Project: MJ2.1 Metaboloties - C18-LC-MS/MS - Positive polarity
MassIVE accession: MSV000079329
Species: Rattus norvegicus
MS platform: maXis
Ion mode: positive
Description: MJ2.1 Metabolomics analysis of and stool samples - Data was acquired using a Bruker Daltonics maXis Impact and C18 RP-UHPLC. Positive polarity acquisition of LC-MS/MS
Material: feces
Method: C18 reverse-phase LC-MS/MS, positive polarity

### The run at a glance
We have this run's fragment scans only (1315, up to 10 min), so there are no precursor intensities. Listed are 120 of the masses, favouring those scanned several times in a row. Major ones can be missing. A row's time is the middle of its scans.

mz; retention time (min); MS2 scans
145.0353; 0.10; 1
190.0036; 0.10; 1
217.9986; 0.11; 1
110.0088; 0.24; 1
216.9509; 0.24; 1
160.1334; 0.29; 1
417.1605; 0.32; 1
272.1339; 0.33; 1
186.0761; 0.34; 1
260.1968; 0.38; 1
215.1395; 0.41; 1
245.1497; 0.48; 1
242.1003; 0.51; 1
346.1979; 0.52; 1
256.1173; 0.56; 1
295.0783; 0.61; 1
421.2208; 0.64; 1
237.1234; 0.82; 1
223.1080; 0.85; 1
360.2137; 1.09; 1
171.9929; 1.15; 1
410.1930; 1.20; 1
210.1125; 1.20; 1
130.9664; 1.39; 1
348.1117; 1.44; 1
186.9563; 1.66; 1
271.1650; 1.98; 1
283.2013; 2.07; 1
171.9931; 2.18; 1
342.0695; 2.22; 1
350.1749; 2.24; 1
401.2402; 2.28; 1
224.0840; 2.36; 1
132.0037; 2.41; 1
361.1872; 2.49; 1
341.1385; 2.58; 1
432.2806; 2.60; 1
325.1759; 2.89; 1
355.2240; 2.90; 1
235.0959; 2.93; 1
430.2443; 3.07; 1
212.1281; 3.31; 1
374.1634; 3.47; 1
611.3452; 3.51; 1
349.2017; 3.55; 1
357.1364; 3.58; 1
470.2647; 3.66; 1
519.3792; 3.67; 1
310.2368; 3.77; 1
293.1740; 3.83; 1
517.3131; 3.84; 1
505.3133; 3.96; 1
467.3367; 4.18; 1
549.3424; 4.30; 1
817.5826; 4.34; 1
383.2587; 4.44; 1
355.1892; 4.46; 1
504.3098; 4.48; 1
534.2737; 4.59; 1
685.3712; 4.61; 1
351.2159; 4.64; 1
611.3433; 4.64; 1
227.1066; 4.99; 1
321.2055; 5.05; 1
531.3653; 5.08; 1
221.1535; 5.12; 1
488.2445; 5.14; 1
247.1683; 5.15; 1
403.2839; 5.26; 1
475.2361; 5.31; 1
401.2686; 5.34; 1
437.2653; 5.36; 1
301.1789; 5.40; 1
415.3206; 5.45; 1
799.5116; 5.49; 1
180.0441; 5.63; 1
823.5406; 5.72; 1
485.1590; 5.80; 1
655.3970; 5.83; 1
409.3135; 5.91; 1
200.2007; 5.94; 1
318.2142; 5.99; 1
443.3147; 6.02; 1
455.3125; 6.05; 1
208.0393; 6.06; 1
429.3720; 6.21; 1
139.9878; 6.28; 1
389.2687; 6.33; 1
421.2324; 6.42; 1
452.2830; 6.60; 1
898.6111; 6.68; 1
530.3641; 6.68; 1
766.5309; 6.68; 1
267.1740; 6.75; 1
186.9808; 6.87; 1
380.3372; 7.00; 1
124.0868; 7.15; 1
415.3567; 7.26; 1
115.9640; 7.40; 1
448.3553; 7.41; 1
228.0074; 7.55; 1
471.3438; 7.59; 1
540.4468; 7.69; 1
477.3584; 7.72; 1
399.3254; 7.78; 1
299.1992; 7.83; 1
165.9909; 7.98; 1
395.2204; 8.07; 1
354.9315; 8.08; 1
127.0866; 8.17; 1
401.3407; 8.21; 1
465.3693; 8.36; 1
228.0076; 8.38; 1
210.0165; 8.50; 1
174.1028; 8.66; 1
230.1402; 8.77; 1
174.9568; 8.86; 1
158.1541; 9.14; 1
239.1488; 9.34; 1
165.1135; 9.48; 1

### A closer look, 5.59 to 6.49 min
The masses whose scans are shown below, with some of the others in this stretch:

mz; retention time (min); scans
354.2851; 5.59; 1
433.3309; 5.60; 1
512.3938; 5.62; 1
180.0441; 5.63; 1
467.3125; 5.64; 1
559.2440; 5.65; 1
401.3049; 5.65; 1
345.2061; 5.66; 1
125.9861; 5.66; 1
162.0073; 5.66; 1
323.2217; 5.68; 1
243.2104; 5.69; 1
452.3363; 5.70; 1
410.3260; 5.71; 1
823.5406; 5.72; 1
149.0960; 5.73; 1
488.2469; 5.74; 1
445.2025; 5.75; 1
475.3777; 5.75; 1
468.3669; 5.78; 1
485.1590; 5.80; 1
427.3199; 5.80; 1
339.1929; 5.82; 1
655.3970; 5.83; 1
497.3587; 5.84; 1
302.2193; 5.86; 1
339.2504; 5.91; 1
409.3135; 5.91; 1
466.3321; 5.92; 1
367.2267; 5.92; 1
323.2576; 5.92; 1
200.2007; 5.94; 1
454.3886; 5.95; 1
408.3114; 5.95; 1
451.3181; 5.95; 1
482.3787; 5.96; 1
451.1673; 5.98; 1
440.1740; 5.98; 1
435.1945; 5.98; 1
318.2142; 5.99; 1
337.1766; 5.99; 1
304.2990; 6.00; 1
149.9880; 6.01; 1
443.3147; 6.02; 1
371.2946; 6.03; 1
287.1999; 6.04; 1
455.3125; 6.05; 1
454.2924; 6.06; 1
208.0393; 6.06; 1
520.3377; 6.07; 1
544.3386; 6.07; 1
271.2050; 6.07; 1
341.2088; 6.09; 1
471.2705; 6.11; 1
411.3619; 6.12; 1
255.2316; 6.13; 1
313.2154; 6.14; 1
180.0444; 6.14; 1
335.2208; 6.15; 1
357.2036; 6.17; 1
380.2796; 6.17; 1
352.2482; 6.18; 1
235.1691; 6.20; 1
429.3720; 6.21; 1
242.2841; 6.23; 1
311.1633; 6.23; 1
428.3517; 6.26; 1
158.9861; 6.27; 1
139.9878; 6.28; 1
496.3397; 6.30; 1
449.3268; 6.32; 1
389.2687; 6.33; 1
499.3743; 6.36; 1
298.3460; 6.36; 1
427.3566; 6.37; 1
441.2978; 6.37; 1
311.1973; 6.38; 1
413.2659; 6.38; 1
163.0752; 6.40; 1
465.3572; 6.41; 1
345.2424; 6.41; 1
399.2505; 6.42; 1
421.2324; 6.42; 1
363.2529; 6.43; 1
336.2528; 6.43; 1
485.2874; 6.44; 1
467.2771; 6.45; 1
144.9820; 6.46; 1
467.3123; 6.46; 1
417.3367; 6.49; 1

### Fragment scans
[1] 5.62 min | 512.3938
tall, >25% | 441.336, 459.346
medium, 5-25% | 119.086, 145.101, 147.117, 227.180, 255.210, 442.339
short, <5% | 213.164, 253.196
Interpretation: Level 3: related to the [M+NH4]+ ion of trihydroxycholestanoic acid, CC(CCCC(C)C1CCC2C3C(O)CC4CC(O)CCC4(C)C3CC(O)C12C)C(=O)O, with +C2H4O (+44.0262 Da). 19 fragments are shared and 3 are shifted. Formula C29H50O6, [M+NH4]+. The link is tentative.
Peaks: 459.346 C29H47O4+ loss of 2 H2O + NH3 | 441.336 C29H45O3+ | 255.210 C19H27+ | 253.196 C19H25+ | 227.180 C17H23+ | 213.164 C16H21+ | 147.117 C11H15+ | 145.101 C11H13+ | 119.086 C9H11+

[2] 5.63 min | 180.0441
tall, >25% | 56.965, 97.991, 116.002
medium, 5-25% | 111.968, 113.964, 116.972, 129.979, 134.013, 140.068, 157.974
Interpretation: Reads as calcium adduct ion (CaC6H10N3O+). Confidence 0.52.

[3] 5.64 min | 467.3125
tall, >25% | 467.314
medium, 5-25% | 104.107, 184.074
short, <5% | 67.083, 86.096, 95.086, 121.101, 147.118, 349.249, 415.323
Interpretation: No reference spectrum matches. No confident formula. By mass alone: 147.118 C11H15+, 121.101 C9H13+, 104.107 C5H14NO+, 95.086 C7H11+, 86.096 C5H12N+. Commonly read as 104.107 (choline), though other structures fit.

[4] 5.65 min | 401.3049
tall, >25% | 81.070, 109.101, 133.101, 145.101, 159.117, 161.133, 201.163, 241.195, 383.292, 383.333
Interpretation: The ion is C26H41O3+. Confidence 1.00.
Peaks: 241.195 C18H25+ | 201.163 C15H21+ | 161.133 C12H17+ | 159.117 C12H15+ | 145.101 C11H13+ | 133.101 C10H13+ | 109.101 C8H13+ | 81.070 C6H9+
Structure candidates, most likely first: Inecalcitol, CC(CC#CC(C)(C)O)C1CCC2C(=CC=C3CC(O)CC(O)C3)CCCC21C as [M+H]+ (0.11) | Dihomoavicholic acid, CC(CCCCC(=O)O)C1C(O)CC2C3C(O)CC4CC(O)CCC4(C)C3CCC21C as [M+H-2H2O]+ (0.06) | CC(CCCCC(=O)O)C1CCC2C3C(O)C(O)C4CC(O)CCC4(C)C3CCC12C as [M+H-2H2O]+ (0.05) | something else (0.78)

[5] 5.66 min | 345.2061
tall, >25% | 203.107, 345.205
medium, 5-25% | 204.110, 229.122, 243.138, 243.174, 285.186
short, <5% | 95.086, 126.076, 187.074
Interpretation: Likely formula C21H28O4 ([M+H]+, ion C21H29O4+). Confidence 0.97. Class: Prenol lipids.
Peaks: 345.205 C21H29O4+ (precursor) | 285.186 C19H25O2+ loss of C2H4O2 | 243.174 C17H23O+ | 243.138 C16H19O2+ | 229.122 C15H17O2+ | 203.107 C13H15O2+ | 95.086 C7H11+
Structure candidates for C21H28O4 [M+H]+, most likely first: COC(=O)C1(C)CCCC2(C)c3cc(O)c(C(C)C)cc3C(=O)CC12 (0.13) | COC(=O)C1(C)CCCC2(C)c3cc(OC)c(C(C)=O)cc3CCC12 (0.10) | COC(=O)C1(C)CCCC2(C)c3ccc(C(C)C)cc3OC(=O)CC12 (0.05) | something else (0.72)

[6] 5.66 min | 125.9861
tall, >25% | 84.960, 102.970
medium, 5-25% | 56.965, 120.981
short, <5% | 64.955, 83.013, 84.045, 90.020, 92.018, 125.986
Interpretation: Reads as calcium adduct ion (CaC3H4NO2+). Confidence 0.65.

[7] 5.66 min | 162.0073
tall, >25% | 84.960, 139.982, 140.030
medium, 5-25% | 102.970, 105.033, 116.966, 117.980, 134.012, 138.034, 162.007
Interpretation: Likely inorganic or metal-containing ion. Confidence 0.80.

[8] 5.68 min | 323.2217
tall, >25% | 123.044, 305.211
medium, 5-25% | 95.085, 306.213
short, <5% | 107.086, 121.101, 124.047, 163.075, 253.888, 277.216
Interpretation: Likely formula C19H30O4 ([M+H]+, ion C19H31O4+). Confidence 0.97.
Peaks: 305.211 C19H29O3+ loss of H2O | 277.216 C18H29O2+ loss of CH2O2 | 163.075 C10H11O2+ | 123.044 C7H7O2+ | 107.086 C8H11+ | 95.085 C7H11+
Structure candidates for C19H30O4 [M+H]+, most likely first: O=C(O)CCCCCCCCCCCCc1cc(O)cc(O)c1 (in silico) (0.17) | something else (0.83)

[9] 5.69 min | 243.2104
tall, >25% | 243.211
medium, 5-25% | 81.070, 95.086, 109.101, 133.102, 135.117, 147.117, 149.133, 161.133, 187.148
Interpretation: The ion is C18H27+. Confidence 1.00.
Peaks: 243.211 C18H27+ (precursor) | 187.148 C14H19+ loss of C4H8 | 161.133 C12H17+ loss of C6H10 | 149.133 C11H17+ loss of C7H10 | 147.117 C11H15+ loss of C7H12 | 135.117 C10H15+ | 133.102 C10H13+ | 109.101 C8H13+ | 95.086 C7H11+ | 81.070 C6H9+

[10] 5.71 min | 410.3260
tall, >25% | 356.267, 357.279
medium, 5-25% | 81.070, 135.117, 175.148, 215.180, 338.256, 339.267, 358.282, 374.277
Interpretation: Tentative: Deoxycholic acid (C24H40O4, [M+NH4]+), CC(CCC(=O)O)C1CCC2C3CCC4CC(O)CCC4(C)C3CC(O)C12C, or a close isomer. Could also be ChenoDeoxyCholic acid (CC(CCC(=O)O)C1CCC2C3C(O)CC4CC(O)CCC4(C)C3CCC12C).
Peaks: 357.279 C24H37O2+ loss of 2 H2O + NH3 | 339.267 C24H35O+ | 215.180 C16H23+ | 175.148 C13H19+ | 135.117 C10H15+ | 81.070 C6H9+

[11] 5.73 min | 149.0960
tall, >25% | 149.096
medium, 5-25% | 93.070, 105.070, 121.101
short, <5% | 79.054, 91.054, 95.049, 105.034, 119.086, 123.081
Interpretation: The ion is C10H13O+. Confidence 1.00.
Peaks: 149.096 C10H13O+ (precursor) | 123.081 C8H11O+ loss of C2H2 | 121.101 C9H13+ loss of CO | 119.086 C9H11+ loss of CH2O | 105.070 C8H9+ loss of C2H4O | 105.034 C7H5O+ loss of C3H8 | 95.049 C6H7O+ loss of C4H6 | 93.070 C7H9+ loss of C3H4O | 91.054 C7H7+ loss of C3H6O | 79.054 C6H7+ loss of C4H6O

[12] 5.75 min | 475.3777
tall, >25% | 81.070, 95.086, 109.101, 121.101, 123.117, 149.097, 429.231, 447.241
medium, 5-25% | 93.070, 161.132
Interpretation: Ion formula probably C30H51O4+. Confidence 0.60.
Peaks: 161.132 C12H17+ | 149.097 C10H13O+ | 123.117 C9H15+ | 121.101 C9H13+ | 109.101 C8H13+ | 95.086 C7H11+ | 93.070 C7H9+ | 81.070 C6H9+
Structure candidates for C30H50O4 [M+H]+, most likely first: Sapelin a, CC(C)(O)C1OCC(C2CCC3(C)C4=CCC5C(C)(C)C(O)CCC5(C)C4CCC23C)CC1O (0.04) | Isoiridogermanal, CC(C)=CCCC(C)=CCC(O)C(C)=CCCC1(C)C(CCCO)C(=C(C)C=O)CCC1(C)O (0.04) | tetrahydroxysqualene, CC(=CCCC=C(C)CCC=C(C)CCC=C(CO)CO)CCC=C(C)CCC=C(CO)CO (0.03) | something else (0.89)

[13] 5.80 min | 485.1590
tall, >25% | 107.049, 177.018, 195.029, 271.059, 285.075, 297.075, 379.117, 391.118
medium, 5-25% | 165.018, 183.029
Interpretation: Likely formula C29H24O7 ([M+H]+, ion C29H25O7+). Confidence 1.00. Class: Diarylheptanoids.
Peaks: 391.118 C23H19O6+ loss of C6H6O | 379.117 C22H19O6+ | 297.075 C17H13O5+ | 285.075 C16H13O5+ | 271.059 C15H11O5+ | 195.029 C9H7O5+ | 183.029 C8H7O5+ | 177.018 C9H5O4+ | 165.018 C8H5O4+ | 107.049 C7H7O+

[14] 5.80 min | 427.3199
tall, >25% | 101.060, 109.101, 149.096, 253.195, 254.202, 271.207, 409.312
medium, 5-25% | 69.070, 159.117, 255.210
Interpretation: The ion is C28H43O3+. Confidence 0.99. Class: Steroids and steroid derivatives.
Peaks: 409.312 C28H41O2+ loss of H2O | 271.207 C19H27O+ | 255.210 C19H27+ | 254.202 C19H26+• | 253.195 C19H25+ | 159.117 C12H15+ | 149.096 C10H13O+ | 109.101 C8H13+ | 101.060 C5H9O2+ | 69.070 C5H9+

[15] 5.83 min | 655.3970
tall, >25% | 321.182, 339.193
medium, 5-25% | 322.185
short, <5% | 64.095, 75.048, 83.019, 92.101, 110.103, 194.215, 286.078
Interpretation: Ion formula probably C40H56NaO6+. Confidence 0.75.
Peaks: 339.193 C20H28NaO3+ | 321.182 C20H26NaO2+

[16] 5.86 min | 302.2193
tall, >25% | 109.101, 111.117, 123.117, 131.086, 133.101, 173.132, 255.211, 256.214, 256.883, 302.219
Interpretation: The ion is C20H29O2+. What was isolated is the M+1 isotope of that ion. Confidence 0.98.

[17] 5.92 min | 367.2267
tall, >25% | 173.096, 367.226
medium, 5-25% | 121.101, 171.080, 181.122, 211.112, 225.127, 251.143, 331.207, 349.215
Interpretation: The ion is C24H31O3+. Confidence 1.00.
Peaks: 367.226 C24H31O3+ (precursor) | 349.215 C24H29O2+ loss of H2O | 331.207 C24H27O+ loss of 2 H2O | 251.143 C18H19O+ | 225.127 C16H17O+ | 211.112 C15H15O+ | 181.122 C11H17O2+ | 173.096 C12H13O+ | 171.080 C12H11O+ | 121.101 C9H13+

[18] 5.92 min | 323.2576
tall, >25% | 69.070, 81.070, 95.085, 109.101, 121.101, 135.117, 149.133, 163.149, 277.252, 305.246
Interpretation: Likely formula C20H34O3 ([M+H]+, ion C20H35O3+). Confidence 0.87.
Peaks: 277.252 C19H33O+ loss of CH2O2 | 163.149 C12H19+ | 149.133 C11H17+ | 135.117 C10H15+ | 121.101 C9H13+ | 109.101 C8H13+ | 95.085 C7H11+ | 81.070 C6H9+ | 69.070 C5H9+
Structure candidates for C20H34O3 [M+H]+, most likely first: Imbricatolic Acid, C=C1CCC2C(C)(C(=O)O)CCCC2(C)C1CCC(C)CCO (0.13) | something else (0.87)

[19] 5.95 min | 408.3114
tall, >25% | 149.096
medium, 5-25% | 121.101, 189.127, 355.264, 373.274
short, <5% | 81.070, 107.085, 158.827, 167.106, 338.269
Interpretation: Likely formula C24H38O4 ([M+NH4]+, ion C24H42NO4+). Confidence 0.98.
Peaks: 373.274 C24H37O3+ loss of H2O + NH3 | 355.264 C24H35O2+ loss of 2 H2O + NH3 | 189.127 C13H17O+ | 149.096 C10H13O+ | 121.101 C9H13+ | 107.085 C8H11+

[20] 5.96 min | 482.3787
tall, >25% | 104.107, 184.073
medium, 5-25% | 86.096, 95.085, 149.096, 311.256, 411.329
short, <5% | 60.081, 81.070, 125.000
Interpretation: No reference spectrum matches. No confident formula. By mass alone: 149.096 C10H13O+, 104.107 C5H14NO+, 95.085 C7H11+, 86.096 C5H12N+. Commonly read as 104.107 (choline), though other structures fit.

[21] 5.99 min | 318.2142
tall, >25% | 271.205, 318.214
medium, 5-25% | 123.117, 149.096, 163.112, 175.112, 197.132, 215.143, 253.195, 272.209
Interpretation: Ion formula probably C20H29O3+. What was isolated is the M+1 isotope of that ion. Confidence 0.58.

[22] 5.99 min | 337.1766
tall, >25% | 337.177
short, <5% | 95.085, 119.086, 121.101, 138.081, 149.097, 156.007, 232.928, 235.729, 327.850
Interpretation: Ion formula probably C20H26NaO3+. Another ion of the same compound would help confirm this.

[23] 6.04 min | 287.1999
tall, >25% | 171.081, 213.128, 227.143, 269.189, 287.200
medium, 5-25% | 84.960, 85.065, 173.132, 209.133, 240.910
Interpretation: Likely formula C19H26O2 ([M+H]+, ion C19H27O2+). Confidence 0.92.
Peaks: 287.200 C19H27O2+ (precursor) | 269.189 C19H25O+ loss of H2O | 227.143 C16H19O+ loss of C3H8O | 213.128 C15H17O+ loss of C4H10O | 209.133 C16H17+ | 173.132 C13H17+ | 171.081 C12H11O+ | 85.065 C5H9O+
Structure candidates for C19H26O2 [M+H]+, most likely first: 19-Nor-4-hydroxyabieta-8,11,13-trien-7-one, CC(C)c1ccc2c(c1)C(=O)CC1C(C)(O)CCCC21C (0.40) | 1,12-dihydroxy-20-norabieta-5(10),8,11,13-tetraene, CC(C)c1cc2c(cc1O)C1=C(CC2)C(C)(C)CCC1O (0.10) | COc1cc2c(cc1C(C)C)C=C1C(C)(O)CCCC12C (0.06) | something else (0.44)

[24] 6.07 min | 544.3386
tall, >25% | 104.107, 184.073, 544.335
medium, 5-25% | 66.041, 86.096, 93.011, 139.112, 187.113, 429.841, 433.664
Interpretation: Lipid: LPC 20:4 (C28H50NO7P, [M+H]+).
Peaks: 544.335 C28H51NO7P+ (precursor) | 187.113 C13H15O+ | 184.073 C5H15NO4P+ | 139.112 C9H15O+ | 104.107 C5H14NO+ | 86.096 C5H12N+

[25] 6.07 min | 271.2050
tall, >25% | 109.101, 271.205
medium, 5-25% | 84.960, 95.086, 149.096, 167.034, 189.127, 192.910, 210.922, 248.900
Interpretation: Ion formula probably C19H27O+. Confidence 0.76.
Peaks: 271.205 C19H27O+ (precursor) | 189.127 C13H17O+ loss of C6H10 | 149.096 C10H13O+ | 109.101 C8H13+ | 95.086 C7H11+

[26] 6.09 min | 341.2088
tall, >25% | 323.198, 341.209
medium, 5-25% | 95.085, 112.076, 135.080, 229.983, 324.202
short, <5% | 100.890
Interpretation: Likely formula C20H30O3 ([M+Na]+, ion C20H30NaO3+). Confidence 0.86.
Peaks: 341.209 C20H30NaO3+ (precursor) | 323.198 C20H28NaO2+ loss of H2O | 135.080 C9H11O+ | 95.085 C7H11+
Structure candidates for C20H30O3 [M+Na]+, most likely first: 12-Hydroxyabietic acid, CC(C)C1=CC2=CCC3C(C)(C(=O)O)CCCC3(C)C2CC1O (0.06) | (Ent-7alpha)-7-Hydroxy-8(14),15-pimaradien-19-oic acid, C=CC1(C)C=C2C(O)CC3C(C)(C(=O)O)CCCC3(C)C2CC1 (0.06) | something else (0.88)

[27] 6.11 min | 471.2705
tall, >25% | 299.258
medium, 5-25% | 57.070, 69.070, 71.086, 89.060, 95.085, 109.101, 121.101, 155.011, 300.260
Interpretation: [M+H]+ of LPG 15:0, C21H43O9P. Confidence 0.90.
Peaks: 299.258 C18H35O3+ | 155.011 C3H8O5P+ | 121.101 C9H13+ | 109.101 C8H13+ | 95.085 C7H11+ | 89.060 C4H9O2+ | 71.086 C5H11+ | 69.070 C5H9+ | 57.070 C4H9+

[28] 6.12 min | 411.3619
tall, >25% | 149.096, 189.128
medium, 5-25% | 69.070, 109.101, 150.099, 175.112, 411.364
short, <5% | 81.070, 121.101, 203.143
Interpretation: The ion is C29H47O+. Confidence 0.99.
Peaks: 411.364 C29H47O+ (precursor) | 203.143 C14H19O+ | 189.128 C13H17O+ | 175.112 C12H15O+ | 149.096 C10H13O+ | 121.101 C9H13+ | 109.101 C8H13+ | 81.070 C6H9+ | 69.070 C5H9+

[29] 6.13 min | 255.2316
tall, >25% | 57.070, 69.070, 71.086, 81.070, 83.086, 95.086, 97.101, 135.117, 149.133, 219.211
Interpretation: The ion is C16H31O2+. Confidence 1.00.
Peaks: 219.211 C16H27+ loss of 2 H2O | 135.117 C10H15+ | 97.101 C7H13+ | 95.086 C7H11+ | 83.086 C6H11+ | 81.070 C6H9+ | 71.086 C5H11+ | 69.070 C5H9+ | 57.070 C4H9+

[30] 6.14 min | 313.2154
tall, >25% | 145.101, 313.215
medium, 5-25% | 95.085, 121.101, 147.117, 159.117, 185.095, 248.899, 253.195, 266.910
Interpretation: The ion is C21H29O2+. Confidence 0.99.
Peaks: 313.215 C21H29O2+ (precursor) | 253.195 C19H25+ loss of C2H4O2 | 185.095 C13H13O+ | 159.117 C12H15+ | 147.117 C11H15+ | 145.101 C11H13+ | 121.101 C9H13+ | 95.085 C7H11+

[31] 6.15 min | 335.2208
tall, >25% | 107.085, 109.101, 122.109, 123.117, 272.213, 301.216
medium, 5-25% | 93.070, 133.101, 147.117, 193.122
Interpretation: Likely formula C20H30O4 ([M+H]+, ion C20H31O4+). Confidence 0.88.
Peaks: 272.213 C19H28O+• | 193.122 C12H17O2+ | 147.117 C11H15+ | 133.101 C10H13+ | 123.117 C9H15+ | 109.101 C8H13+ | 107.085 C8H11+ | 93.070 C7H9+
Structure candidates for C20H30O4 [M+H]+, most likely first: 9,13-Epidioxy-8(14)-abieten-18-oic acid, CC(C)C12C=C3CCC4C(C)(C(=O)O)CCCC4(C)C3(CC1)OO2 (0.12) | CC(C)(OO)C1=CC2=CCC3C(C)(C(=O)O)CCCC3(C)C2CC1 (0.05) | CC(C)C1=CC23CCC4C(C)(C(=O)O)CCCC4(C)C2CC1OO3 (0.04) | something else (0.79)

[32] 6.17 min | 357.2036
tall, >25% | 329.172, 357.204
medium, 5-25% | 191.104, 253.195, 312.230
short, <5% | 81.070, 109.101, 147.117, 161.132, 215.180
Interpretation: Comes out with scan 31, and the two masses fit one molecule, C20H30O4, as [M+H]+ there and [M+Na]+ here. Going by this scan only: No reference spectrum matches. No confident formula. Losses from the precursor: C2H4 to 329.172. By mass alone: 161.132 C12H17+, 147.117 C11H15+, 109.101 C8H13+, 81.070 C6H9+.

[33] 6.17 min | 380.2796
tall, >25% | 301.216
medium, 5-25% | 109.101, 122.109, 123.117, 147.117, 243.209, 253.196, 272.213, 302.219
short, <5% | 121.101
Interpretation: Likely formula C22H34O4 ([M+NH4]+, ion C22H38NO4+). Confidence 0.82. Class: Prenol lipids.
Peaks: 301.216 C20H29O2+ | 272.213 C19H28O+• | 253.196 C19H25+ | 147.117 C11H15+ | 123.117 C9H15+ | 109.101 C8H13+

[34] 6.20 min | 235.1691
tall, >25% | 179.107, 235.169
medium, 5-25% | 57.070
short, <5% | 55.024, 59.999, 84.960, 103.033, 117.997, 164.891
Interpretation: Likely formula C15H22O2 ([M+H]+, ion C15H23O2+). Confidence 0.95.
Peaks: 235.169 C15H23O2+ (precursor) | 179.107 C11H15O2+ loss of C4H8 | 57.070 C4H9+
Structure candidates for C15H22O2 [M+H]+, most likely first: 3,5-Ditert-butyl-4-hydroxybenzaldehyde, CC(C)(C)c1cc(C=O)cc(C(C)(C)C)c1O (0.48) | 3,5-Di-tert-butylsalicylaldehyde, CC(C)(C)c1cc(C=O)c(O)c(C(C)(C)C)c1 (0.07) | 1-(4-butoxyphenyl)pentan-1-one, CCCCOc1ccc(C(=O)CCCC)cc1 (0.04) | something else (0.41)

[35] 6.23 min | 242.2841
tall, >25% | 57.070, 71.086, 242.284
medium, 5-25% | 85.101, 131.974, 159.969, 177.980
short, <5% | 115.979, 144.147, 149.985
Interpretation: The ion is C16H36N+. Confidence 1.00. Class: Organonitrogen compounds.
Peaks: 242.284 C16H36N+ (precursor) | 85.101 C6H13+ | 71.086 C5H11+ | 57.070 C4H9+

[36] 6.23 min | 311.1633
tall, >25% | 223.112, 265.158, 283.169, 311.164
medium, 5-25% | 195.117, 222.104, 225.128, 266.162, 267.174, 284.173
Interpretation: The ion is C20H23O3+. Confidence 0.97.
Peaks: 311.164 C20H23O3+ (precursor) | 283.169 C19H23O2+ loss of CO | 267.174 C19H23O+ loss of CO2 | 265.158 C19H21O+ loss of CH2O2 | 225.128 C16H17O+ loss of C4H6O2 | 223.112 C16H15O+ loss of C4H8O2 | 222.104 C16H14O+• | 195.117 C15H15+

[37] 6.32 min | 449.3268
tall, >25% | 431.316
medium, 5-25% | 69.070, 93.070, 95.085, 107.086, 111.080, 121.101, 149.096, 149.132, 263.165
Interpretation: The ion is C27H45O5+. Confidence 0.94.
Peaks: 431.316 C27H43O4+ loss of H2O | 263.165 C16H23O3+ | 149.132 C11H17+ | 149.096 C10H13O+ | 121.101 C9H13+ | 111.080 C7H11O+ | 107.086 C8H11+ | 95.085 C7H11+ | 93.070 C7H9+ | 69.070 C5H9+

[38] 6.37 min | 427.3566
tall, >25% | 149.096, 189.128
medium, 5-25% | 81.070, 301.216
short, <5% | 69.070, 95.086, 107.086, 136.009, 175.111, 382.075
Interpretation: The ion is C29H47O2+. Confidence 1.00.
Peaks: 301.216 C20H29O2+ | 189.128 C13H17O+ | 149.096 C10H13O+ | 81.070 C6H9+

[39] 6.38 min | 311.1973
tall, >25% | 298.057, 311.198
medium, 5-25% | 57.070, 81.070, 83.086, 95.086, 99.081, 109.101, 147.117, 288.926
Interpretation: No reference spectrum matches. No confident formula. By mass alone: 147.117 C11H15+, 109.101 C8H13+, 99.081 C6H11O+, 95.086 C7H11+, 83.086 C6H11+, 81.070 C6H9+, 57.070 C4H9+.

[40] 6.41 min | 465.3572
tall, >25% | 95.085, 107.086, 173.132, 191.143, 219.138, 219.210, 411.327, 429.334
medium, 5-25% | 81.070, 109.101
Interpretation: The ion is C28H49O5+. Confidence 0.99.
Peaks: 411.327 C28H43O2+ loss of 3 H2O | 219.210 C16H27+ | 219.138 C14H19O2+ | 191.143 C13H19O+ | 173.132 C13H17+ | 109.101 C8H13+ | 107.086 C8H11+ | 95.085 C7H11+ | 81.070 C6H9+

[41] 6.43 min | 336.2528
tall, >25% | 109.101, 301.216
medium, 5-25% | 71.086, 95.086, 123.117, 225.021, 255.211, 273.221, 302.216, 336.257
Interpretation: Likely formula C20H30O3 ([M+NH4]+, ion C20H34NO3+). Confidence 0.94.
Peaks: 336.257 C20H34NO3+ (precursor) | 301.216 C20H29O2+ loss of H2O + NH3 | 273.221 C19H29O+ loss of CH5NO2 | 255.211 C19H27+ | 123.117 C9H15+ | 109.101 C8H13+ | 95.086 C7H11+ | 71.086 C5H11+
Structure candidates for C20H30O3 [M+NH4]+, most likely first: 12-Hydroxyabietic acid, CC(C)C1=CC2=CCC3C(C)(C(=O)O)CCCC3(C)C2CC1O (0.07) | 7alpha-Hydroxykaur-16-en-19-oic acid, C=C1CC23CC1CCC2C1(C)CCCC(C)(C(=O)O)C1CC3O (0.04) | something else (0.89)

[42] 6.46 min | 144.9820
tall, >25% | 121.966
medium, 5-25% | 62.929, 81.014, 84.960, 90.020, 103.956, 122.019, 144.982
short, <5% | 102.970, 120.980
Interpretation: Likely inorganic or metal-containing ion. Confidence 0.80.

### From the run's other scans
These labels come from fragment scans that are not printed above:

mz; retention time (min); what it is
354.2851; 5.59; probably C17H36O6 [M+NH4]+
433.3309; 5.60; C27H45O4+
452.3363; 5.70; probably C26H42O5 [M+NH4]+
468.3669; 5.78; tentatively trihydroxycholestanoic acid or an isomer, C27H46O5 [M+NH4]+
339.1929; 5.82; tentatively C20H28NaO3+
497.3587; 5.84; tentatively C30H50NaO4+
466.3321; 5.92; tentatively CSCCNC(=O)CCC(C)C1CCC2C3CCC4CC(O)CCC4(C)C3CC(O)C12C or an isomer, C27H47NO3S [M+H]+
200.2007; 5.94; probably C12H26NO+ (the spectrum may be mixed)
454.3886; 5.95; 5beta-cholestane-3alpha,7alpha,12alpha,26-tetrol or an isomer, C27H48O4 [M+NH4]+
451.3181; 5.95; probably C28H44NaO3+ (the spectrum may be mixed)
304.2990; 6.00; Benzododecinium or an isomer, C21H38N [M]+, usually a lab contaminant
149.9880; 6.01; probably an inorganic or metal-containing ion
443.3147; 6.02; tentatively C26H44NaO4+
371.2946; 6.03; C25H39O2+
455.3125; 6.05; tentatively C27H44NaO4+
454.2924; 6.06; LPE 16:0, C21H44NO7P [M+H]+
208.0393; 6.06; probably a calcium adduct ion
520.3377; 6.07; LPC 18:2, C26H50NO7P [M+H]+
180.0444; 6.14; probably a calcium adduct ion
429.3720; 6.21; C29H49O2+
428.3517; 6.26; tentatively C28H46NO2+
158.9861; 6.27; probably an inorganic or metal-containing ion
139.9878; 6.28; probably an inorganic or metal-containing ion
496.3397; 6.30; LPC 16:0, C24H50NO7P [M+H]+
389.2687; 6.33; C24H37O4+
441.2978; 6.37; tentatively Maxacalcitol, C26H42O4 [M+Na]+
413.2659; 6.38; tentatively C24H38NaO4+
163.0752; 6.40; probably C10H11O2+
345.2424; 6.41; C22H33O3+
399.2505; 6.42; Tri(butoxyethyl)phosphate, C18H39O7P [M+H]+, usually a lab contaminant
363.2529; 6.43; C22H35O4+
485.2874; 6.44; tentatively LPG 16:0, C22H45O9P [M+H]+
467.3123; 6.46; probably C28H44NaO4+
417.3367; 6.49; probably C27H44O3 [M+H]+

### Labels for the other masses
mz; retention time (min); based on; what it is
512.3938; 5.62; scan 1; probably C29H50O6 [M+NH4]+
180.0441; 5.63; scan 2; probably a calcium adduct ion
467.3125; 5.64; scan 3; unlabelled
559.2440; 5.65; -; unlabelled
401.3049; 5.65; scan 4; C26H41O3+
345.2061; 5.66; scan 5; probably C21H28O4 [M+H]+
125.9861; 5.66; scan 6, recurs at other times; probably a calcium adduct ion (perhaps background, or a peak's tail)
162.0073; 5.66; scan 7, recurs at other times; probably an inorganic or metal-containing ion (perhaps background, or a peak's tail)
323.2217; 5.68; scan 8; probably C19H30O4 [M+H]+
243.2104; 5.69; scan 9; C18H27+
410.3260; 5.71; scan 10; tentatively Deoxycholic acid or an isomer, C24H40O4 [M+NH4]+
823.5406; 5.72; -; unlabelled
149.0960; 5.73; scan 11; C10H13O+
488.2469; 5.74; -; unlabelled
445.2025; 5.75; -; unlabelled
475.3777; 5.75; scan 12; tentatively C30H51O4+
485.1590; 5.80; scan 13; probably C29H24O7 [M+H]+
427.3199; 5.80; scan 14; C28H43O3+
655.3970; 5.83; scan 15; tentatively C40H56NaO6+
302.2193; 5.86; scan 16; perhaps an isotope peak of C20H29O2+
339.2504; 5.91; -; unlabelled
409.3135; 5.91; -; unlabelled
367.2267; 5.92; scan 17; C24H31O3+
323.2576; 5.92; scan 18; probably C20H34O3 [M+H]+
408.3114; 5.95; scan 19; probably C24H38O4 [M+NH4]+
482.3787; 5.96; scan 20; unlabelled
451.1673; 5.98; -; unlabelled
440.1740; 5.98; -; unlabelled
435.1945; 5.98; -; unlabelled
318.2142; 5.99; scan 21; perhaps an isotope peak of C20H29O3+
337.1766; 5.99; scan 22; tentatively C20H26NaO3+
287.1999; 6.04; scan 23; probably C19H26O2 [M+H]+
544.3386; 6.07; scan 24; LPC 20:4, C28H50NO7P [M+H]+
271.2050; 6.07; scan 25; tentatively C19H27O+
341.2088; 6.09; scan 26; probably C20H30O3 [M+Na]+
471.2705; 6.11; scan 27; LPG 15:0, C21H43O9P [M+H]+
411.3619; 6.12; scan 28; C29H47O+
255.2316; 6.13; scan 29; C16H31O2+
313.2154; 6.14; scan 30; C21H29O2+
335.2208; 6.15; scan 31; probably C20H30O4 [M+H]+
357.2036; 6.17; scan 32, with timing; probably [M+Na]+ of the molecule that gives 335.2208 (C20H30O4)
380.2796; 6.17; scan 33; probably C22H34O4 [M+NH4]+
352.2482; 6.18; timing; probably [M+NH4]+ of the molecule that gives 335.2208 (C20H30O4)
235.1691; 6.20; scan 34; probably C15H22O2 [M+H]+
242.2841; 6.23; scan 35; C16H36N+
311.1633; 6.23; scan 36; C20H23O3+
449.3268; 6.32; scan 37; C27H45O5+
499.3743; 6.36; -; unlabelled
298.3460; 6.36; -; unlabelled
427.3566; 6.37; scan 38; C29H47O2+
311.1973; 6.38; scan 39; unlabelled
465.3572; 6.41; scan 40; C28H49O5+
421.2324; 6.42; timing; probably [M+Na]+ of the molecule that gives 399.2505 (Tri(butoxyethyl)phosphate), usually a lab contaminant
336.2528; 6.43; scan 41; probably C20H30O3 [M+NH4]+
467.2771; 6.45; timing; probably [M+H-H2O]+ of the molecule that gives 485.2874 (tentatively LPG 16:0)
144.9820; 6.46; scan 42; probably an inorganic or metal-containing ion

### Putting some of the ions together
- At 6.15 min, 3 masses probably come from one molecule, C20H30O4: 335.2208 [M+H]+, 357.2036 [M+Na]+ and 352.2482 [M+NH4]+.
- At 6.42 min, 2 masses probably come from one molecule, Tri(butoxyethyl)phosphate (C18H39O7P), usually a lab contaminant: 399.2505 [M+H]+ and 421.2324 [M+Na]+.
- At 6.44 min, 2 masses probably come from one molecule, tentatively LPG 16:0 (C22H45O9P): 485.2874 [M+H]+ and 467.2771 [M+H-H2O]+.